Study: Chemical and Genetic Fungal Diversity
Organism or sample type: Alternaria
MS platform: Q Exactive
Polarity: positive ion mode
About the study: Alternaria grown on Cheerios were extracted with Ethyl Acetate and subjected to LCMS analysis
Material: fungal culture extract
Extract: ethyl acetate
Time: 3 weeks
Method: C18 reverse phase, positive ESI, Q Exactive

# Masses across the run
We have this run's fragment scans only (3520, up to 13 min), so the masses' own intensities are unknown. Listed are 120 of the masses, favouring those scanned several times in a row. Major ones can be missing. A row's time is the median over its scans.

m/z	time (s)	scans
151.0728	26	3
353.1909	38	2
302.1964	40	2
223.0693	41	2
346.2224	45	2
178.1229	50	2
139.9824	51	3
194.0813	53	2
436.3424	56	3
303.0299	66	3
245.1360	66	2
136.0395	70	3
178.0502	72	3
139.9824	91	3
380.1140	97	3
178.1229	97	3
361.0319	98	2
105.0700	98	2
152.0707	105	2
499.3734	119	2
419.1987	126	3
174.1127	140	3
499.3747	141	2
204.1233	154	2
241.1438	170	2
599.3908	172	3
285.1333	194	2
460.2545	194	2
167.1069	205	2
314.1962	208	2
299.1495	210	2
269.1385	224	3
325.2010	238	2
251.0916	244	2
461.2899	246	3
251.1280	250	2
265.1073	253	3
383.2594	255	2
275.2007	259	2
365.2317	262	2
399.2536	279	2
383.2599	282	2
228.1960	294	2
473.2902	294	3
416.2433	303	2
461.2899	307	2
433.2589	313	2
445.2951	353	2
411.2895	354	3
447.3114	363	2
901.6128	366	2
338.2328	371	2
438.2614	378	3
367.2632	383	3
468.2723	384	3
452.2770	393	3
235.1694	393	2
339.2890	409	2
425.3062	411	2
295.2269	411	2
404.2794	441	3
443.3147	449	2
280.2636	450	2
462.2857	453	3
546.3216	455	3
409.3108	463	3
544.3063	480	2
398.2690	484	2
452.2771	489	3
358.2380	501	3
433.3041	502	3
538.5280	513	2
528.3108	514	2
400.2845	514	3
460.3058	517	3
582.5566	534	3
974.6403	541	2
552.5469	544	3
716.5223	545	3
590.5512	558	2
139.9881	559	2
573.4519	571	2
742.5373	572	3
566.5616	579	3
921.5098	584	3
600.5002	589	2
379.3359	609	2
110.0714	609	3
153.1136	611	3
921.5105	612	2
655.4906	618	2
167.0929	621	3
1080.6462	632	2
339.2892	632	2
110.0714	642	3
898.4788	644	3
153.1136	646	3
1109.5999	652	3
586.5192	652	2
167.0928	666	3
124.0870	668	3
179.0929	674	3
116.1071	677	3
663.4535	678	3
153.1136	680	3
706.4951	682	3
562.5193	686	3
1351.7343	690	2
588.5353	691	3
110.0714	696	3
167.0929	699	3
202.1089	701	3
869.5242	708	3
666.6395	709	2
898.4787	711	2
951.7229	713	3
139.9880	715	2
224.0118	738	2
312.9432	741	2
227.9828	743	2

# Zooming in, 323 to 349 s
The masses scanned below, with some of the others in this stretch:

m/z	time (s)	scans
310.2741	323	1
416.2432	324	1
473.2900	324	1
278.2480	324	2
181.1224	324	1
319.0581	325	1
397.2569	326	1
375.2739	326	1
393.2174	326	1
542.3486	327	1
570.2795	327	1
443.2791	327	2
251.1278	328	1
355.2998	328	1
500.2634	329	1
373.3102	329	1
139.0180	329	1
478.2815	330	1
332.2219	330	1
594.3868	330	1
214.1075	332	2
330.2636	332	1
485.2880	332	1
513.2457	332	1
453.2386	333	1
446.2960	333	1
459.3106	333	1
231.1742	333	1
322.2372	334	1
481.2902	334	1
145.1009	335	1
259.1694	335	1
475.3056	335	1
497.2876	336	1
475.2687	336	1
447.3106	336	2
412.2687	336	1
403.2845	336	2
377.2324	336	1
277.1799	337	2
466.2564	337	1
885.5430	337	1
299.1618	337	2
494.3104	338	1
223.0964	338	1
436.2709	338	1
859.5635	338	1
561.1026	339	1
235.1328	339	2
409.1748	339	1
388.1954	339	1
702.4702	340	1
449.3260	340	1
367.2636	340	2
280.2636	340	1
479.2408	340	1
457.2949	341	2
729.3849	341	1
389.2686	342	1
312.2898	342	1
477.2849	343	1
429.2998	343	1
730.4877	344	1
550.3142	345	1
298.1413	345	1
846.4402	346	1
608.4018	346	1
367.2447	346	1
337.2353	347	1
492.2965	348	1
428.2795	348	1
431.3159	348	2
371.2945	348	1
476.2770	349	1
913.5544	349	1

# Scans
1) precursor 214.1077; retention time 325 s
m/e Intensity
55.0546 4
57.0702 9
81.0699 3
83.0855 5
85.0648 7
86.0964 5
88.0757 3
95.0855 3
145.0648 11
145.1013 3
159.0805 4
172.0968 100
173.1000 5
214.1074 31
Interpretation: The ion is C10H16NO4+. Confidence 1.00.
Peak formulas, by exact mass: 214.1074 C10H16NO4+ precursor | 172.0968 C8H14NO3+ (loss of C2H2O) | 86.0964 C5H12N+ | 85.0648 C5H9O+ | 83.0855 C6H11+ | 57.0702 C4H9+ | 55.0546 C4H7+

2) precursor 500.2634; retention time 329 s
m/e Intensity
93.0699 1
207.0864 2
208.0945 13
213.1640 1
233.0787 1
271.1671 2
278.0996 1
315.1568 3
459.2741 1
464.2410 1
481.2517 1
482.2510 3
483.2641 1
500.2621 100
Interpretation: C26H39NNaO7+; most likely C26H39NO7 as [M+Na]+. No structure assigned. Confidence 0.94.
Peak formulas, by exact mass: 500.2621 C26H39NNaO7+ precursor | 482.2510 C26H37NNaO6+ (loss of H2O) | 315.1568 C17H24NaO4+ | 278.0996 C12H17NNaO5+ | 271.1671 C16H24NaO2+ | 233.0787 C11H14NaO4+ | 213.1640 C16H21+ | 208.0945 C9H15NNaO3+ | 207.0864 C8H15O6+ | 93.0699 C7H9+

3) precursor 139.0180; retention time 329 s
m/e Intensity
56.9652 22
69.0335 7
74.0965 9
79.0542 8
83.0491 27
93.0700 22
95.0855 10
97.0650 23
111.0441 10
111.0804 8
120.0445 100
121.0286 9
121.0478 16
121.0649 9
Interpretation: Probably not a sample metabolite as such: calcium adduct ion, CaC4H7N2O+. A better scan would help confirm this. Confidence 0.77.

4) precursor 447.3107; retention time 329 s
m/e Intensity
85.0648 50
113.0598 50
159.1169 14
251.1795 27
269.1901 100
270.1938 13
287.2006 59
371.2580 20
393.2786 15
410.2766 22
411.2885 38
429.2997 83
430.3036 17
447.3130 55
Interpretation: The ion is C27H43O5+. Confidence 1.00. Class: Steroids and steroid derivatives.
Peak formulas, by exact mass: 447.3130 C27H43O5+ precursor | 429.2997 C27H41O4+ (loss of H2O) | 411.2885 C27H39O3+ (loss of 2 H2O) | 393.2786 C27H37O2+ (loss of 3 H2O) | 371.2580 C24H35O3+ (loss of C3H8O2) | 287.2006 C19H27O2+ | 269.1901 C19H25O+ | 159.1169 C12H15+ | 113.0598 C6H9O2+ | 85.0648 C5H9O+

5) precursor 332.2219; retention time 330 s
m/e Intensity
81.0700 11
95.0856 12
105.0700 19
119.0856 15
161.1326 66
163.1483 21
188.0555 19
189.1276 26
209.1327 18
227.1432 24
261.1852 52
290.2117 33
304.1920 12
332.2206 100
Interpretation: The ion is C20H30NO3+. Confidence 0.98.
Peak formulas, by exact mass: 332.2206 C20H30NO3+ precursor | 304.1920 C18H26NO3+ (loss of C2H4) | 290.2117 C18H28NO2+ (loss of C2H2O) | 261.1852 C17H25O2+ (loss of C3H5NO) | 227.1432 C16H19O+ | 189.1276 C13H17O+ | 163.1483 C12H19+ | 161.1326 C12H17+ | 119.0856 C9H11+ | 105.0700 C8H9+ | 95.0856 C7H11+ | 81.0700 C6H9+

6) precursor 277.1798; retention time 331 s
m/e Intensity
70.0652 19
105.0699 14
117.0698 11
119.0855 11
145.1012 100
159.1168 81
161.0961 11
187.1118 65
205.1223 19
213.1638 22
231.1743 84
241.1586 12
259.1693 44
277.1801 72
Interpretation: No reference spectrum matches. Formula: undetermined. Mass differences fit H2O to 259.1693, 2 H2O to 241.1586, CH2O2 to 231.1743, CH2O2 + H2O to 213.1638. Low-mass fragments fit 159.1168 C12H15+, 145.1012 C11H13+, 119.0855 C9H11+, 117.0698 C9H9+, 105.0699 C8H9+, 70.0652 C4H8N+. Often a marker: 70.0652 (proline immonium); isomers are possible.

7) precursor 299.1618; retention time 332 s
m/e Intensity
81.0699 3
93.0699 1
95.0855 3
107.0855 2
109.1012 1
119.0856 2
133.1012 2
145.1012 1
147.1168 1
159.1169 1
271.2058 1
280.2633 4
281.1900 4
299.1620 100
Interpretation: The ion is C17H24NaO3+. This ion alone may not settle the call. Confidence 0.97.
Peak formulas, by exact mass: 299.1620 C17H24NaO3+ precursor | 159.1169 C12H15+ | 147.1168 C11H15+ | 145.1012 C11H13+ | 133.1012 C10H13+ | 119.0856 C9H11+ | 109.1012 C8H13+ | 107.0855 C8H11+ | 95.0855 C7H11+ | 93.0699 C7H9+ | 81.0699 C6H9+

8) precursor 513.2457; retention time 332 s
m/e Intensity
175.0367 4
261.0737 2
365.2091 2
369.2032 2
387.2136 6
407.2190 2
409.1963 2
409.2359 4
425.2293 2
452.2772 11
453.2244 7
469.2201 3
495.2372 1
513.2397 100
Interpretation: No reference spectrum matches. Formula: undetermined. Mass differences fit C2H4O2 to 453.2244.

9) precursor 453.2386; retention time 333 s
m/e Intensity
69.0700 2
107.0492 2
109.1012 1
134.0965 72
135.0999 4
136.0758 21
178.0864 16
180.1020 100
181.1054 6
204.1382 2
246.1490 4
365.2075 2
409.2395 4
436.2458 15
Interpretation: Tentative composition C26H33N2O5+. Confidence 0.80.
Peak formulas, by exact mass: 246.1490 C15H20NO2+ | 180.1020 C10H14NO2+ | 178.0864 C10H12NO2+ | 136.0758 C8H10NO+ | 134.0965 C9H12N+

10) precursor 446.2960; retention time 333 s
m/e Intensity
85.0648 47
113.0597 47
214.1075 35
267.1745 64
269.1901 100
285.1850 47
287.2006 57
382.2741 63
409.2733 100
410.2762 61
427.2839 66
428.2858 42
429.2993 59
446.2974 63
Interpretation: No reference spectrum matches. Formula: undetermined. Mass differences fit H2O to 428.2858, 2 H2O to 410.2762. Low-mass fragments fit 113.0597 C6H9O2+, 85.0648 C5H9O+.

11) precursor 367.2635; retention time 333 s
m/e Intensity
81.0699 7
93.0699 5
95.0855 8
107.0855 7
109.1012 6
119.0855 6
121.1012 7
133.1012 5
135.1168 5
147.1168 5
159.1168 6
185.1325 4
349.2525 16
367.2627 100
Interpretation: The ion is C25H35O2+. Confidence 1.00. Class: Prenol lipids.
Peak formulas, by exact mass: 367.2627 C25H35O2+ precursor | 349.2525 C25H33O+ (loss of H2O) | 185.1325 C14H17+ | 159.1168 C12H15+ | 147.1168 C11H15+ | 135.1168 C10H15+ | 133.1012 C10H13+ | 119.0855 C9H11+ | 109.1012 C8H13+ | 107.0855 C8H11+ | 95.0855 C7H11+ | 93.0699 C7H9+ | 81.0699 C6H9+

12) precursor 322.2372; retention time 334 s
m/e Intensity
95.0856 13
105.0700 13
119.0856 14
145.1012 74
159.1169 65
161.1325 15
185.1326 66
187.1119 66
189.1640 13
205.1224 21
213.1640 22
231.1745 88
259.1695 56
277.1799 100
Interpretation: Tentative composition C19H32NO3+. Confidence 0.81.
Peak formulas, by exact mass: 277.1799 C17H25O3+ (loss of C2H7N) | 259.1695 C17H23O2+ | 231.1745 C16H23O+ (loss of C3H9NO2) | 213.1640 C16H21+ | 205.1224 C13H17O2+ | 189.1640 C14H21+ | 161.1325 C12H17+ | 159.1169 C12H15+ | 145.1012 C11H13+ | 119.0856 C9H11+ | 105.0700 C8H9+ | 95.0856 C7H11+

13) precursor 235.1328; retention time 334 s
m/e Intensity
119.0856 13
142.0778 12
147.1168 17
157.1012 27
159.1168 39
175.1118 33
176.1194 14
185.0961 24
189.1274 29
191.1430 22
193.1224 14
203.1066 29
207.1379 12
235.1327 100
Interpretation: The ion is C14H19O3+. Confidence 1.00. Class: Pyrans.
Peak formulas, by exact mass: 235.1327 C14H19O3+ precursor | 207.1379 C13H19O2+ (loss of CO) | 203.1066 C13H15O2+ (loss of CH4O) | 193.1224 C12H17O2+ (loss of C2H2O) | 191.1430 C13H19O+ (loss of CO2) | 189.1274 C13H17O+ (loss of CH2O2) | 185.0961 C13H13O+ | 176.1194 C12H16O+• | 175.1118 C12H15O+ (loss of C2H4O2) | 159.1168 C12H15+ (loss of C2H4O3) | 157.1012 C12H13+ (loss of C2H6O3) | 147.1168 C11H15+ (loss of C3H4O3) | 142.0778 C11H10+• | 119.0856 C9H11+

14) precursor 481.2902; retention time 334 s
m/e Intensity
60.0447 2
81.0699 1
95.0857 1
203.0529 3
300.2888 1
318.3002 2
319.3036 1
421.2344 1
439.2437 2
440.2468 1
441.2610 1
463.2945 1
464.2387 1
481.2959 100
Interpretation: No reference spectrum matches. Formula: undetermined. Mass differences fit C3H6 to 439.2437. Low-mass fragments fit 95.0857 C7H11+, 81.0699 C6H9+, 60.0447 C2H6NO+.

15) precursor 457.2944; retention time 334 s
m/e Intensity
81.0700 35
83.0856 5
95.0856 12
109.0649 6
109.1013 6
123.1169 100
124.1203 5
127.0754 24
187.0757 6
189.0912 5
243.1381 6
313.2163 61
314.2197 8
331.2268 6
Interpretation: Tentative composition C28H41O5+. Confidence 0.81.
Peak formulas, by exact mass: 331.2268 C21H31O3+ | 313.2163 C21H29O2+ | 243.1381 C16H19O2+ | 189.0912 C12H13O2+ | 187.0757 C12H11O2+ | 127.0754 C7H11O2+ | 123.1169 C9H15+ | 109.1013 C8H13+ | 109.0649 C7H9O+ | 95.0856 C7H11+ | 83.0856 C6H11+ | 81.0700 C6H9+

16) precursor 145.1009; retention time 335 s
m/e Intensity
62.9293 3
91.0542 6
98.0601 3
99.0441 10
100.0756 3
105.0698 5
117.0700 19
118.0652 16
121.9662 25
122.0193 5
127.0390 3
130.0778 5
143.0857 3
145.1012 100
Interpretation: The ion is C11H13+. A better scan would help confirm this.

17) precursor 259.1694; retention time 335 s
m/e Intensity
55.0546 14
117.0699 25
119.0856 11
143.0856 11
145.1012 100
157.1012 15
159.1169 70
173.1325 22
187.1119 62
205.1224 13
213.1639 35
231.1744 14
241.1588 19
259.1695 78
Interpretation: The ion is C17H23O2+. Confidence 0.99.
Peak formulas, by exact mass: 259.1695 C17H23O2+ precursor | 241.1588 C17H21O+ (loss of H2O) | 231.1744 C16H23O+ (loss of CO) | 213.1639 C16H21+ (loss of CH2O2) | 205.1224 C13H17O2+ (loss of C4H6) | 187.1119 C13H15O+ (loss of C4H8O) | 173.1325 C13H17+ (loss of C4H6O2) | 159.1169 C12H15+ | 157.1012 C12H13+ | 145.1012 C11H13+ | 143.0856 C11H11+ | 119.0856 C9H11+ | 117.0699 C9H9+ | 55.0546 C4H7+

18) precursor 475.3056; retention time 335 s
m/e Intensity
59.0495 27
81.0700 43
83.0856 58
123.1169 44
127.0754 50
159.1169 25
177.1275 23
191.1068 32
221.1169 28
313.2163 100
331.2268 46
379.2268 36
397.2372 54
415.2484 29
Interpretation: The ion is C28H43O6+. Confidence 0.99.
Peak formulas, by exact mass: 415.2484 C25H35O5+ (loss of C3H8O) | 397.2372 C25H33O4+ | 379.2268 C25H31O3+ | 331.2268 C21H31O3+ | 313.2163 C21H29O2+ | 221.1169 C13H17O3+ | 191.1068 C12H15O2+ | 177.1275 C12H17O+ | 159.1169 C12H15+ | 127.0754 C7H11O2+ | 123.1169 C9H15+ | 83.0856 C6H11+ | 81.0700 C6H9+ | 59.0495 C3H7O+

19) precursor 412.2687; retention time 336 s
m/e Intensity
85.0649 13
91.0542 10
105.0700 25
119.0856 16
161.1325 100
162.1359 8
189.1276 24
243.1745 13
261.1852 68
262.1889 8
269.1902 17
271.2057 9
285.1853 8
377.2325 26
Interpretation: Tentative composition C22H38NO6+. A better scan would help confirm this. Confidence 0.84.
Peak formulas, by exact mass: 377.2325 C22H33O5+ (loss of H2O + NH3) | 285.1853 C19H25O2+ | 271.2057 C19H27O+ | 269.1902 C19H25O+ | 261.1852 C17H25O2+ | 189.1276 C13H17O+ | 161.1325 C12H17+ | 119.0856 C9H11+ | 105.0700 C8H9+ | 91.0542 C7H7+ | 85.0649 C5H9O+

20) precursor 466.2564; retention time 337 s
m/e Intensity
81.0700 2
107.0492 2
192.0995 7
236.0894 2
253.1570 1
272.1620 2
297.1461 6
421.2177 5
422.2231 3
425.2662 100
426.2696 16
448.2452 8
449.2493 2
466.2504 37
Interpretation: Tentative composition C26H37NNaO5+. This ion alone may not settle the call. Much of the strong signal is not assigned to this ion.

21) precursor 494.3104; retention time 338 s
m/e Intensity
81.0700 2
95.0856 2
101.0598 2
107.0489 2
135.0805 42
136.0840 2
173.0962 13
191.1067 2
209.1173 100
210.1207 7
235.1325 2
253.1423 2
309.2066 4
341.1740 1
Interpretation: Likely CCCCOCCOCC(O)COc1ccc(C(C)(C)c2ccc(OCC(O)CO)cc2)cc1 (C27H40O7, [M+NH4]+). Confidence 0.78. Class: Benzene and substituted derivatives.
Possible structures for C27H40O7 [M+NH4]+ (probability): CCCCOCCOCC(O)COc1ccc(C(C)(C)c2ccc(OCC(O)CO)cc2)cc1 0.78 | something else 0.22
Peak formulas, by exact mass: 209.1173 C12H17O3+ | 173.0962 C12H13O+ | 135.0805 C9H11O+

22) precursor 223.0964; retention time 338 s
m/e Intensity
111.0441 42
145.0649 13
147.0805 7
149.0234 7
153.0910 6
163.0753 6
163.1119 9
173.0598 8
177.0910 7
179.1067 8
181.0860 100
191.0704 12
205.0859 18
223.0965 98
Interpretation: The ion is C12H15O4+. Confidence 1.00.
Peak formulas, by exact mass: 223.0965 C12H15O4+ precursor | 205.0859 C12H13O3+ (loss of H2O) | 191.0704 C11H11O3+ (loss of CH4O) | 181.0860 C10H13O3+ (loss of C2H2O) | 179.1067 C11H15O2+ (loss of CO2) | 177.0910 C11H13O2+ (loss of CH2O2) | 173.0598 C11H9O2+ | 163.0753 C10H11O2+ (loss of C2H4O2) | 153.0910 C9H13O2+ (loss of C3H2O2) | 149.0234 C8H5O3+ (loss of C4H10O) | 147.0805 C10H11O+ (loss of C2H4O3) | 145.0649 C10H9O+ (loss of C2H6O3) | 111.0441 C6H7O2+

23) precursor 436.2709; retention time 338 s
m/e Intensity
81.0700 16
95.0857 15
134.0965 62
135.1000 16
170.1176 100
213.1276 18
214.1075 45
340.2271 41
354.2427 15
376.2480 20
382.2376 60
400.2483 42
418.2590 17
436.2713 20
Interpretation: C24H38NO6+; most likely C24H37NO6 as [M+H]+. No structure assigned. Confidence 0.76.
Peak formulas, by exact mass: 436.2713 C24H38NO6+ precursor | 418.2590 C24H36NO5+ (loss of H2O) | 400.2483 C24H34NO4+ (loss of 2 H2O) | 382.2376 C24H32NO3+ (loss of 3 H2O) | 376.2480 C22H34NO4+ (loss of C2H4O2) | 354.2427 C23H32NO2+ | 340.2271 C22H30NO2+ | 214.1075 C10H16NO4+ | 213.1276 C15H17O+ | 170.1176 C9H16NO2+ | 134.0965 C9H12N+ | 95.0857 C7H11+ | 81.0700 C6H9+

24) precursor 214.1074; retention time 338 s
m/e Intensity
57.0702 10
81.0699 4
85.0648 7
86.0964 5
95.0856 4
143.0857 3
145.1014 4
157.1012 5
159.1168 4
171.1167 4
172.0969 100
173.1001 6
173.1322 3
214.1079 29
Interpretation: The ion is C10H16NO4+. Confidence 1.00.
Peak formulas, by exact mass: 214.1079 C10H16NO4+ precursor | 172.0969 C8H14NO3+ (loss of C2H2O) | 86.0964 C5H12N+ | 85.0648 C5H9O+ | 57.0702 C4H9+

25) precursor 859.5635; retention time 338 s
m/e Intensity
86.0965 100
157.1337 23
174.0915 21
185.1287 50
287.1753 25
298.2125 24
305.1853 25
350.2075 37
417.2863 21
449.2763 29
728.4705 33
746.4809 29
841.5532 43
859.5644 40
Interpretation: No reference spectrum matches. Formula: undetermined. Mass differences fit H2O to 841.5532. Low-mass fragments fit 157.1337 C8H17N2O+, 86.0965 C5H12N+. Often a marker: 86.0965 (leucine or isoleucine immonium); isomers are possible.

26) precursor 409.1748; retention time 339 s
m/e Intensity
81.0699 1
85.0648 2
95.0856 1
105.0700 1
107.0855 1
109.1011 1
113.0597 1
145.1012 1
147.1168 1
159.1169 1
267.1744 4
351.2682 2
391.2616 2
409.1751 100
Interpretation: Tentative composition C21H26N2NaO5+. This ion alone may not settle the call. Confidence 0.61.
Peak formulas, by exact mass: 409.1751 C21H26N2NaO5+ precursor | 267.1744 C19H23O+ | 159.1169 C12H15+ | 147.1168 C11H15+ | 145.1012 C11H13+ | 113.0597 C6H9O2+ | 109.1011 C8H13+ | 107.0855 C8H11+ | 105.0700 C8H9+ | 95.0856 C7H11+ | 85.0648 C5H9O+ | 81.0699 C6H9+

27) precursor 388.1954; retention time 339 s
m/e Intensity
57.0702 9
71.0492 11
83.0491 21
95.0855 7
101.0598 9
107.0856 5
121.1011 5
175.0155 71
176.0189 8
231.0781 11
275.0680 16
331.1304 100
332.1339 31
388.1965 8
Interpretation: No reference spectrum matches. Formula: undetermined. Low-mass fragments fit 107.0856 C8H11+, 101.0598 C5H9O2+, 95.0855 C7H11+, 83.0491 C5H7O+, 71.0492 C4H7O+, 57.0702 C4H9+.

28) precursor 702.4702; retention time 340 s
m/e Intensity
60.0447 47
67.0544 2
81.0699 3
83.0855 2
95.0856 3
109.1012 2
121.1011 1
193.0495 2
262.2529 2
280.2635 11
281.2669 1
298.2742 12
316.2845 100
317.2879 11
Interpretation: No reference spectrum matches. Tentative formulas, best first: C36H68N3O8S+, score 0.24. Low-mass fragments fit 60.0447 C2H6NO+.

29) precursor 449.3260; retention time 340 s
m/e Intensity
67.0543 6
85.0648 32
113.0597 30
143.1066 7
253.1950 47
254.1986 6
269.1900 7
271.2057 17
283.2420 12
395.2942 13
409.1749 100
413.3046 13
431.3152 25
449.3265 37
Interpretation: Tentative composition C27H45O5+.

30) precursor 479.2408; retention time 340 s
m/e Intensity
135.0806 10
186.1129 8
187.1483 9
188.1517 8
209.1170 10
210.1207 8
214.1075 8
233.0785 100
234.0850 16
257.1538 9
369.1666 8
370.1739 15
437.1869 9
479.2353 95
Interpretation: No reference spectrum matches. Formula: undetermined. Low-mass fragments fit 135.0806 C9H11O+.

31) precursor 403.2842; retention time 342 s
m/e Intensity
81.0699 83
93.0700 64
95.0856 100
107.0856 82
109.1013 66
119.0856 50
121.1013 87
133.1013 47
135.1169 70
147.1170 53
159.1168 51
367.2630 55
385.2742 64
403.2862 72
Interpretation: Tentatively terpestacin, CC1=CCC2(C)C(=O)C(O)=C(C(C)CO)C2CC=C(C)C(O)CCC(C)=CCC1 (C25H38O4, [M+H]+). Confidence 0.51.
Possible structures for C25H38O4 [M+H]+ (probability): terpestacin, CC1=CCC2(C)C(=O)C(O)=C(C(C)CO)C2CC=C(C)C(O)CCC(C)=CCC1 0.51 | something else 0.49
Peak formulas, by exact mass: 403.2862 C25H39O4+ precursor | 385.2742 C25H37O3+ (loss of H2O) | 367.2630 C25H35O2+ (loss of 2 H2O) | 159.1168 C12H15+ | 147.1170 C11H15+ | 135.1169 C10H15+ | 133.1013 C10H13+ | 119.0856 C9H11+ | 109.1013 C8H13+ | 107.0856 C8H11+ | 95.0856 C7H11+ | 93.0700 C7H9+ | 81.0699 C6H9+

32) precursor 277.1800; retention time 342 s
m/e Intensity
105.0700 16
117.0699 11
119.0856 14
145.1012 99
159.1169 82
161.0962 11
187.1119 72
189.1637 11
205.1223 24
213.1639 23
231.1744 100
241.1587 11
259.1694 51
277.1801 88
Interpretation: The ion is C17H25O3+. Confidence 0.99.
Peak formulas, by exact mass: 277.1801 C17H25O3+ precursor | 259.1694 C17H23O2+ (loss of H2O) | 241.1587 C17H21O+ (loss of 2 H2O) | 231.1744 C16H23O+ (loss of CH2O2) | 213.1639 C16H21+ (loss of CH2O2 + H2O) | 205.1223 C13H17O2+ (loss of C4H8O) | 189.1637 C14H21+ (loss of C3H4O3) | 187.1119 C13H15O+ (loss of C4H10O2) | 161.0962 C11H13O+ | 159.1169 C12H15+ | 145.1012 C11H13+ | 119.0856 C9H11+ | 117.0699 C9H9+ | 105.0700 C8H9+

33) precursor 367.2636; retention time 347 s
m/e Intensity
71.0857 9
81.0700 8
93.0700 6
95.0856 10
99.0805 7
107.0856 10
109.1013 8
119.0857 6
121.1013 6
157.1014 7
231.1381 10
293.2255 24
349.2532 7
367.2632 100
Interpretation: Elutes with scan 31, and together they fit one molecule, C25H38O4, as [M+H]+ there and [M+H-2H2O]+ here. So this ion is probably C25H35O2+.
Peak formulas, by exact mass: 367.2632 C25H35O2+ precursor | 349.2532 C25H33O+ (loss of H2O) | 293.2255 C22H29+ (loss of C3H6O2) | 231.1381 C15H19O2+ | 157.1014 C12H13+ | 119.0857 C9H11+ | 109.1013 C8H13+ | 107.0856 C8H11+ | 99.0805 C6H11O+ | 95.0856 C7H11+ | 93.0700 C7H9+ | 81.0700 C6H9+ | 71.0857 C5H11+

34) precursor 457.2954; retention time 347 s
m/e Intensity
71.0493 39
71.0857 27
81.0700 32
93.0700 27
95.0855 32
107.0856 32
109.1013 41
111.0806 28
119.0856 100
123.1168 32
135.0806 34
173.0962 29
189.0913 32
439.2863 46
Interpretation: The ion is C28H41O5+. Confidence 0.99.
Peak formulas, by exact mass: 189.0913 C12H13O2+ | 173.0962 C12H13O+ | 135.0806 C9H11O+ | 123.1168 C9H15+ | 119.0856 C9H11+ | 111.0806 C7H11O+ | 109.1013 C8H13+ | 107.0856 C8H11+ | 95.0855 C7H11+ | 93.0700 C7H9+ | 81.0700 C6H9+ | 71.0857 C5H11+ | 71.0493 C4H7O+

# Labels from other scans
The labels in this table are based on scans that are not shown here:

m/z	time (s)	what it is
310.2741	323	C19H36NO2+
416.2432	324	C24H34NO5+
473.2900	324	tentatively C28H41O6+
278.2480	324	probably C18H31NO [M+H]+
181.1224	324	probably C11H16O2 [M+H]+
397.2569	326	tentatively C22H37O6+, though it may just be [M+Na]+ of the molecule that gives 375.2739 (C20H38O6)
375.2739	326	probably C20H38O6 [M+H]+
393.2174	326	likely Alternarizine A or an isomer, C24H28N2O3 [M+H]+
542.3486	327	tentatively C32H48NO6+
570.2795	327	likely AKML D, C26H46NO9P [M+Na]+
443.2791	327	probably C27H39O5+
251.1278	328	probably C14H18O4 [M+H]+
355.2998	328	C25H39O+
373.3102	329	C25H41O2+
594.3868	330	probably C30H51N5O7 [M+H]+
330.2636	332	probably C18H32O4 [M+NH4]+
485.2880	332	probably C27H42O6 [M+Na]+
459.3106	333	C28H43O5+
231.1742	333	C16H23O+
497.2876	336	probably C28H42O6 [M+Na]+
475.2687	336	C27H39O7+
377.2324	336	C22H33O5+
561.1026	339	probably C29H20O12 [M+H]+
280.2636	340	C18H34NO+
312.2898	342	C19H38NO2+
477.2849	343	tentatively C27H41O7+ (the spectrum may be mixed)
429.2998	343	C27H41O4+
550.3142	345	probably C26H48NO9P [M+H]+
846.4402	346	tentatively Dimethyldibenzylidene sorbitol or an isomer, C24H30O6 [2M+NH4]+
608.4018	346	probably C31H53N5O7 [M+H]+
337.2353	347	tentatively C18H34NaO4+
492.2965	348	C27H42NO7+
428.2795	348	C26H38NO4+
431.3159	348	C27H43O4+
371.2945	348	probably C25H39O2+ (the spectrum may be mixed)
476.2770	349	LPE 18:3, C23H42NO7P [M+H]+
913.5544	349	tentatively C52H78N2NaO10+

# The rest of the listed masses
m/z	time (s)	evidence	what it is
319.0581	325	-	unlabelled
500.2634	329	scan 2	probably C26H39NO7 [M+Na]+
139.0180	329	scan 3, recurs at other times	probably a calcium adduct ion (perhaps background, or a peak's tail)
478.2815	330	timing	probably [M+H]+ of the molecule that gives 500.2634 (C26H39NO7)
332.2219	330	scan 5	C20H30NO3+
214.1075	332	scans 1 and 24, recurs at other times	C10H16NO4+ (perhaps background, or a peak's tail)
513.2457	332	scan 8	unlabelled
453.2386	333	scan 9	tentatively C26H33N2O5+
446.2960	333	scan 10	unlabelled
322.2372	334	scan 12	tentatively C19H32NO3+
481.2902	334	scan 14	unlabelled
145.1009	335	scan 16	probably C11H13+
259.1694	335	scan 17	C17H23O2+
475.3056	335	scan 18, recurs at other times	C28H43O6+ (perhaps background, or a peak's tail)
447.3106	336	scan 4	C27H43O5+
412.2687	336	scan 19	tentatively C22H38NO6+
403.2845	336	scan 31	tentatively terpestacin, C25H38O4 [M+H]+
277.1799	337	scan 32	C17H25O3+
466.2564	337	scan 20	tentatively C26H37NNaO5+ (the spectrum may be mixed)
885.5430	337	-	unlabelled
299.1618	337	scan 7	probably C17H24NaO3+
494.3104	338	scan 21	likely CCCCOCCOCC(O)COc1ccc(C(C)(C)c2ccc(OCC(O)CO)cc2)cc1, C27H40O7 [M+NH4]+, usually a lab contaminant
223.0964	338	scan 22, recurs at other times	C12H15O4+ (perhaps background, or a peak's tail)
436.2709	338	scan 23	probably C24H37NO6 [M+H]+
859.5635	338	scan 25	unlabelled
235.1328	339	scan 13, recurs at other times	C14H19O3+ (perhaps background, or a peak's tail)
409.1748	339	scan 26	tentatively C21H26N2NaO5+
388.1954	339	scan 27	unlabelled
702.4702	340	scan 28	unlabelled
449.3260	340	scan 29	tentatively C27H45O5+
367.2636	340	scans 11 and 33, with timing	probably [M+H-2H2O]+ of the molecule that gives 403.2845 (tentatively terpestacin)
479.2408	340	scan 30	unlabelled
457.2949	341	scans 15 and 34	tentatively C28H41O5+
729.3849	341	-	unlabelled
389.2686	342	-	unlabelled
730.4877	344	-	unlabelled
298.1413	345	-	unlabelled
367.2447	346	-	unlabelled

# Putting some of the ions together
- At 329 s, 2 masses probably come from one molecule, C26H39NO7: 500.2634 [M+Na]+ and 478.2815 [M+H]+.
- At 336 s, 2 masses probably come from one molecule, tentatively terpestacin (C25H38O4): 403.2845 [M+H]+ and 367.2636 [M+H-2H2O]+.